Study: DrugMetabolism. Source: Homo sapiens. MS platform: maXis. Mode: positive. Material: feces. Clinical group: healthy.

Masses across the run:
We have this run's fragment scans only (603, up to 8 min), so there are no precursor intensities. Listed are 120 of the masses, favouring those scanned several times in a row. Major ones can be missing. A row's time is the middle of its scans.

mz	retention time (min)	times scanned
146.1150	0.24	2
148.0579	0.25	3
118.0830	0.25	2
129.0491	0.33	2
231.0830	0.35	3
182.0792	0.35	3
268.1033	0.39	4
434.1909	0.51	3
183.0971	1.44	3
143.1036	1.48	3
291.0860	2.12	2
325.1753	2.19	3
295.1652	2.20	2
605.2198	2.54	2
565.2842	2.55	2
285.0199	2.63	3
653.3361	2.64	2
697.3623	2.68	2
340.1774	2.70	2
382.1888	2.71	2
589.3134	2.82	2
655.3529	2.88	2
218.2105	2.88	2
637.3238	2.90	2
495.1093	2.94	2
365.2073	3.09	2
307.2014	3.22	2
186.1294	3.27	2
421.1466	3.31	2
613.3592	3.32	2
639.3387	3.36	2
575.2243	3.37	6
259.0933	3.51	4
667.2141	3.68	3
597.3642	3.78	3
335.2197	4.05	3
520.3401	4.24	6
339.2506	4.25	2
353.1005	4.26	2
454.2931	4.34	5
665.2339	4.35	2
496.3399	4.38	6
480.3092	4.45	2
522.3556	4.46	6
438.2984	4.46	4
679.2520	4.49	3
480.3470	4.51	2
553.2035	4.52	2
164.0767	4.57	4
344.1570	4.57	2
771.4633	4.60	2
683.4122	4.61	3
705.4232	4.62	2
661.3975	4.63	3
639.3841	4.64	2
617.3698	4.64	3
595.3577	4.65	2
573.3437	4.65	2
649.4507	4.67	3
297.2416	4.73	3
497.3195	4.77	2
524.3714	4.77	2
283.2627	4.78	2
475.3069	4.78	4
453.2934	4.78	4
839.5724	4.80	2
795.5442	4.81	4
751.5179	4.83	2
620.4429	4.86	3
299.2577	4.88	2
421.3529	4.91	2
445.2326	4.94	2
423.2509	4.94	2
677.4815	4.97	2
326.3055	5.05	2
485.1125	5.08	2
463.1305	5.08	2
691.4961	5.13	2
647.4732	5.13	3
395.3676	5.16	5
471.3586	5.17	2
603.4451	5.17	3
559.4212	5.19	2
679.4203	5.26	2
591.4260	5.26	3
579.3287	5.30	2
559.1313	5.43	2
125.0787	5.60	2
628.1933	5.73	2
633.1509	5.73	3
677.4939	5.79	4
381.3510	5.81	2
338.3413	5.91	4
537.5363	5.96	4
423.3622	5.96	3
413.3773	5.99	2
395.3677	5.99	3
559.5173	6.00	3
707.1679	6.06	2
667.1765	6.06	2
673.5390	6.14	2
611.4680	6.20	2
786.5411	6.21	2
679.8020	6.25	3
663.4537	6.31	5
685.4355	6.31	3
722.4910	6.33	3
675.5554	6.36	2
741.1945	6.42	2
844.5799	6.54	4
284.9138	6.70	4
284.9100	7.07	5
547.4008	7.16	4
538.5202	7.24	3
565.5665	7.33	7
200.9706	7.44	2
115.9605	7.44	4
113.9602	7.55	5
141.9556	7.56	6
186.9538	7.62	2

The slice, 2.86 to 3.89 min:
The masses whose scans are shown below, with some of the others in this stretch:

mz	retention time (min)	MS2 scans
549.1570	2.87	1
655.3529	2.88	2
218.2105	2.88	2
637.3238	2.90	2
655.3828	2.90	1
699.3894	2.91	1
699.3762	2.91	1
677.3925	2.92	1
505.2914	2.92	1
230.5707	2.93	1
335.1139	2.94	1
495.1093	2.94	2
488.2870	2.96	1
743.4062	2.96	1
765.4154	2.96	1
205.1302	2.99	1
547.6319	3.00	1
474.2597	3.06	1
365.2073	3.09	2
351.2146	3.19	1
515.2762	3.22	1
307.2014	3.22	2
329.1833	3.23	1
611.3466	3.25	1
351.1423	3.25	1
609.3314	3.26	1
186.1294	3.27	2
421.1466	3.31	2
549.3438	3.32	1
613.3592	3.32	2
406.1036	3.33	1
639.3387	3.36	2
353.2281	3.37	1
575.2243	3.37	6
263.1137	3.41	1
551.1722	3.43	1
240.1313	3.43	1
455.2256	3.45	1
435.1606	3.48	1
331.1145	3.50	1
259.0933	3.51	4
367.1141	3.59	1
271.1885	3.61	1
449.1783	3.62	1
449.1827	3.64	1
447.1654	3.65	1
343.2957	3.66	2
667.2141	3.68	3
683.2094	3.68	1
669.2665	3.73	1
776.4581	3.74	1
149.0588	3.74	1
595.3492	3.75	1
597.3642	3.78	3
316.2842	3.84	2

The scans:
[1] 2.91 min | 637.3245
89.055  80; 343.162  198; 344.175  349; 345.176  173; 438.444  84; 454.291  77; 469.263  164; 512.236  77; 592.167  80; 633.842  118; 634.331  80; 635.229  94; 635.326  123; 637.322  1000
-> Not annotated.

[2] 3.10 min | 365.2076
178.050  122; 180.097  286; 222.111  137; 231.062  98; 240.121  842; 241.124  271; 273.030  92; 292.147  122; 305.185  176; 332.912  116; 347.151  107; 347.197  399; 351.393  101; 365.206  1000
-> Ranked ion formulas (unconfirmed): C19H29N2O5+, score 0.56. The first would be C19H28N2O5 as [M+H]+. If C19H29N2O5+: assigned product ions: 347.197 C19H27N2O4+, 305.185 C17H25N2O3+, 240.121 C12H18NO4+, 222.111 C12H16NO3+, 178.050 C9H8NO3+. Neutral losses: H2O to 347.197, C2H4O2 to 305.185.

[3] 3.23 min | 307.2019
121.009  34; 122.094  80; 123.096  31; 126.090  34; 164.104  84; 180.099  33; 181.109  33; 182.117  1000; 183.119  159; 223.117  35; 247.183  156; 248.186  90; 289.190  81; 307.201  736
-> Likely formula C17H26N2O3 ([M+H]+, ion C17H27N2O3+).
Peaks: 122.094: C8H12N+; 182.117: C10H16NO2+; 289.190: C17H25N2O2+ (H2O lost); 307.201: C17H27N2O3+ (precursor)

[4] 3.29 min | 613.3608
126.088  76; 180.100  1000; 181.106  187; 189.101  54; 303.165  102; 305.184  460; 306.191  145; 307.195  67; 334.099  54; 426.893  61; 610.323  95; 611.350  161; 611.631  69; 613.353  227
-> Tentative composition C33H49N4O7+. This scan alone may not settle the call.
Peaks: 189.101: C11H13N2O+; 303.165: C12H23N4O5+; 306.191: C14H28NO6+; 613.353: C33H49N4O7+ (precursor)

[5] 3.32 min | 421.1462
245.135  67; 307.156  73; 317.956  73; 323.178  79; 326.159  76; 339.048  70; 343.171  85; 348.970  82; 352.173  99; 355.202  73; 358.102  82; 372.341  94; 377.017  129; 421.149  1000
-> Composition C19H26NaO9+; not identified further. Another ion of the same compound would help confirm this.

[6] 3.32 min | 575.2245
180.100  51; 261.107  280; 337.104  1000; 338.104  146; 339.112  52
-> Tentative composition C31H36NaO9+.
Peaks: 261.107: C13H18NaO4+

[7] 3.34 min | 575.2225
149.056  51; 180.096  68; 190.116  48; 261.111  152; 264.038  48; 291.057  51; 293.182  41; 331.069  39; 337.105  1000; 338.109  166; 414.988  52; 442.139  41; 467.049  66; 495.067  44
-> Likely formula C31H36O9 ([M+Na]+, ion C31H36NaO9+). This scan alone may not settle the call.
Peaks: 149.056: C7H10NaO2+

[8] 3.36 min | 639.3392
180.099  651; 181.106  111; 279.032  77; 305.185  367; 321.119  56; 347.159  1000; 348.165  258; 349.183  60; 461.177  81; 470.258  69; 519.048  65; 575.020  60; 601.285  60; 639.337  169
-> Likely formula C34H46N4O8 ([M+H]+, ion C34H47N4O8+). This scan alone may not settle the call.
Peaks: 279.032: C10H7N4O6+; 305.185: C17H25N2O3+; 639.337: C34H47N4O8+ (precursor)

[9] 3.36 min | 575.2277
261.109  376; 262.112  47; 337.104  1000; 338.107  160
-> Tentative composition C31H36NaO9+.

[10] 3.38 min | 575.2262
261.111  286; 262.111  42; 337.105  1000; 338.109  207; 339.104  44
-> Tentative composition C31H36NaO9+.

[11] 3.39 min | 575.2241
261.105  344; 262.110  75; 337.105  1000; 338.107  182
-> Tentative composition C31H36NaO9+.

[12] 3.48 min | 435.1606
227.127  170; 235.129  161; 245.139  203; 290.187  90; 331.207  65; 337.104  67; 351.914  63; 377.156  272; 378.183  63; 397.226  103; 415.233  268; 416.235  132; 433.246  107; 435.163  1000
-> Tentative composition C20H28NaO9+. This scan alone may not settle the call.

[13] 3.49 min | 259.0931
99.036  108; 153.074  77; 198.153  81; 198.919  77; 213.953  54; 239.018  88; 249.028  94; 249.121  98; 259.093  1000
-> Tentative composition C13H16NaO4+. This scan alone may not settle the call.

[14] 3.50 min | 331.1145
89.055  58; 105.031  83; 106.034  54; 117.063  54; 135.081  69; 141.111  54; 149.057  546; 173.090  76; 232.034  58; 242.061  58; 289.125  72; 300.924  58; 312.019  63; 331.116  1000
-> Tentative composition C18H19O6+. This scan alone may not settle the call.

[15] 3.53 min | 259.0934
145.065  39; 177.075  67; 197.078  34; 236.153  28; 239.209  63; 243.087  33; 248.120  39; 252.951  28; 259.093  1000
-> Tentative composition C13H16NaO4+. This scan alone may not settle the call.

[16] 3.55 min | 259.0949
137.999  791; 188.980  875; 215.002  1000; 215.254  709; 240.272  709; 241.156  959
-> Tentative composition C13H16NaO4+. This scan alone may not settle the call.

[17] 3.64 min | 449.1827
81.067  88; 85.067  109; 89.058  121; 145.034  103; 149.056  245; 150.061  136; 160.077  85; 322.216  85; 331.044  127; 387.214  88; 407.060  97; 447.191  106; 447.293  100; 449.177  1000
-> By mass alone: 89.058 C4H9O2+.

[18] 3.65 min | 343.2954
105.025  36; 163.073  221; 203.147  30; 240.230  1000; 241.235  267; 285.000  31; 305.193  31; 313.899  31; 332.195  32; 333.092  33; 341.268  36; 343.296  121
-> Tentative composition C19H39N2O3+. This scan alone may not settle the call.
Peaks: 163.073: C10H11O2+; 240.230: C15H30NO+; 343.296: C19H39N2O3+ (precursor)

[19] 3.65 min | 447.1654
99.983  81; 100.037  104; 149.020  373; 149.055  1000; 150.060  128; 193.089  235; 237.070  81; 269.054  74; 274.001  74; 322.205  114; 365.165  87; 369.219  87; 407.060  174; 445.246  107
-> Tentative composition C23H27O9+. This scan alone may not settle the call. Some main peaks are unassigned, so the spectrum may be mixed.

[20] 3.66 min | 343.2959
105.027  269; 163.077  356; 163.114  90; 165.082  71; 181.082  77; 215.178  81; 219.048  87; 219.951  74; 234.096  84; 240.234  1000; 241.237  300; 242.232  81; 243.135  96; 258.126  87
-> Tentative composition C19H39N2O3+.

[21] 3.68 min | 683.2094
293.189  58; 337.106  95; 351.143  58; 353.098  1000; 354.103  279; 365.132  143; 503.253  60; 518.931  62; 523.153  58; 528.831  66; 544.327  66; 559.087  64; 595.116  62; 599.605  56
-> Tentative composition C36H36NaO12+.
Peaks: 595.116: C31H24NaO11+ (C5H12O lost)

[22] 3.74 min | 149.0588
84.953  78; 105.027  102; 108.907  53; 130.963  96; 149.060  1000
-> Tentative composition C9H9O2+. Possibly formed in the source.

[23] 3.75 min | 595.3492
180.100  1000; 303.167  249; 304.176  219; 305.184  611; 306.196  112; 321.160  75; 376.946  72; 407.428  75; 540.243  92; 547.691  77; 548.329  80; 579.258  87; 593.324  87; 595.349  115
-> Tentative composition C33H47N4O6+. This scan alone may not settle the call.
Peaks: 180.100: C10H14NO2+; 306.196: C20H24N3+; 595.349: C33H47N4O6+ (precursor)

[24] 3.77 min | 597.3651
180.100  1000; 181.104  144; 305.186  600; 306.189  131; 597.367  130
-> [M+H]+ of C33H48N4O6, probably Stercobilinogen, CCC1C(=O)NC(Cc2[nH]c(Cc3[nH]c(CC4NC(=O)C(C)C4CC)c(C)c3CCC(=O)O)c(CCC(=O)O)c2C)C1C.
Ranked candidates for C33H48N4O6 [M+H]+: Stercobilinogen, CCC1C(=O)NC(Cc2[nH]c(Cc3[nH]c(CC4NC(=O)C(C)C4CC)c(C)c3CCC(=O)O)c(CCC(=O)O)c2C)C1C 0.72; something else 0.28

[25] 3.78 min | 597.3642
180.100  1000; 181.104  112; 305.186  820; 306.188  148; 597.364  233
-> [M+H]+ of C33H48N4O6, probably Stercobilinogen, CCC1C(=O)NC(Cc2[nH]c(Cc3[nH]c(CC4NC(=O)C(C)C4CC)c(C)c3CCC(=O)O)c(CCC(=O)O)c2C)C1C. Likely class: Tetrapyrroles and derivatives.
Ranked candidates for C33H48N4O6 [M+H]+: Stercobilinogen, CCC1C(=O)NC(Cc2[nH]c(Cc3[nH]c(CC4NC(=O)C(C)C4CC)c(C)c3CCC(=O)O)c(CCC(=O)O)c2C)C1C 0.72; something else 0.28
Peaks: 180.100: C10H14NO2+; 597.364: C33H49N4O6+ (precursor)

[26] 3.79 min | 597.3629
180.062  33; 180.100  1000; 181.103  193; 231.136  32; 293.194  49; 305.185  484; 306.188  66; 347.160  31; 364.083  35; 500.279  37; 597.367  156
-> [M+H]+ of C33H48N4O6; best candidate, uncertain: Stercobilinogen, CCC1C(=O)NC(Cc2[nH]c(Cc3[nH]c(CC4NC(=O)C(C)C4CC)c(C)c3CCC(=O)O)c(CCC(=O)O)c2C)C1C.
Ranked candidates for C33H48N4O6 [M+H]+: Stercobilinogen, CCC1C(=O)NC(Cc2[nH]c(Cc3[nH]c(CC4NC(=O)C(C)C4CC)c(C)c3CCC(=O)O)c(CCC(=O)O)c2C)C1C 0.69; something else 0.31
Peaks: 180.100: C10H14NO2+; 305.185: C17H25N2O3+; 597.367: C33H49N4O6+ (precursor)

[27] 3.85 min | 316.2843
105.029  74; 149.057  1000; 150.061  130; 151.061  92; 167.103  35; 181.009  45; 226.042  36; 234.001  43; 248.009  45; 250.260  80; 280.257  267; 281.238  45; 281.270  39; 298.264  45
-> Composition C18H38NO3+; not identified further. This scan alone may not settle the call. Some main peaks are unassigned, so the spectrum may be mixed.

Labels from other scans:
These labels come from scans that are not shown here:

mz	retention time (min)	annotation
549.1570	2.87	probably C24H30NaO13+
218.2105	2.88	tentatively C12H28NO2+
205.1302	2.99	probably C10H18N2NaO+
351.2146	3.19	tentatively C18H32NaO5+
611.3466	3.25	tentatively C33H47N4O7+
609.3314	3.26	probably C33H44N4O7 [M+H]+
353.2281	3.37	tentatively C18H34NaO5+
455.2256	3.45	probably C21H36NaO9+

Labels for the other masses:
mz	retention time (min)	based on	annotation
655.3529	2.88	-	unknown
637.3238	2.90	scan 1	unknown
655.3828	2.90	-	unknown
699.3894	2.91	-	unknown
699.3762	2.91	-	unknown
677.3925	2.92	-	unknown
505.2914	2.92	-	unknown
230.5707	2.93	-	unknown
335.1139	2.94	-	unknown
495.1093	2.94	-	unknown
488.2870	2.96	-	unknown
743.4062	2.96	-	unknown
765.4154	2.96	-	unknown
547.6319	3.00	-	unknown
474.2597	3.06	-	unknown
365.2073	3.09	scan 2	unknown
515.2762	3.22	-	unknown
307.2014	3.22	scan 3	probably C17H26N2O3 [M+H]+
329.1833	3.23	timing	probably [M+Na]+ of the molecule that gives 307.2014 (C17H26N2O3)
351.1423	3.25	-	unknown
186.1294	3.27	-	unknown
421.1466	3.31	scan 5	probably C19H26NaO9+
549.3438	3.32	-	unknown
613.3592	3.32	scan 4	tentatively C33H49N4O7+
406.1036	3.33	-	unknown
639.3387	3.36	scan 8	probably C34H46N4O8 [M+H]+
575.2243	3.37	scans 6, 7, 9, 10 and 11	probably C31H36O9 [M+Na]+
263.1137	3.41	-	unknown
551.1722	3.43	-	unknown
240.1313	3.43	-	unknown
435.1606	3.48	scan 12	tentatively C20H28NaO9+
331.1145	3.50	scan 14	tentatively C18H19O6+
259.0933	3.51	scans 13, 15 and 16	tentatively C13H16NaO4+
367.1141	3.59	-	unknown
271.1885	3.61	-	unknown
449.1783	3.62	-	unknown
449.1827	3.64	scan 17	unknown
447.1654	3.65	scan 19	tentatively C23H27O9+ (the spectrum may be mixed)
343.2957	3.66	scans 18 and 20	tentatively C19H39N2O3+
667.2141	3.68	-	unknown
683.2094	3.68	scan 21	tentatively C36H36NaO12+
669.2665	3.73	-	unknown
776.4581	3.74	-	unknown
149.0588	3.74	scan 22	tentatively C9H9O2+
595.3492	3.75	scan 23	tentatively C33H47N4O6+
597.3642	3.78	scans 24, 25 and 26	likely Stercobilinogen, C33H48N4O6 [M+H]+
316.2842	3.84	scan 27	probably C18H38NO3+ (the spectrum may be mixed)

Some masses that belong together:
- At 3.22 min, 2 masses probably come from one molecule, C17H26N2O3: 307.2014 [M+H]+ and 329.1833 [M+Na]+.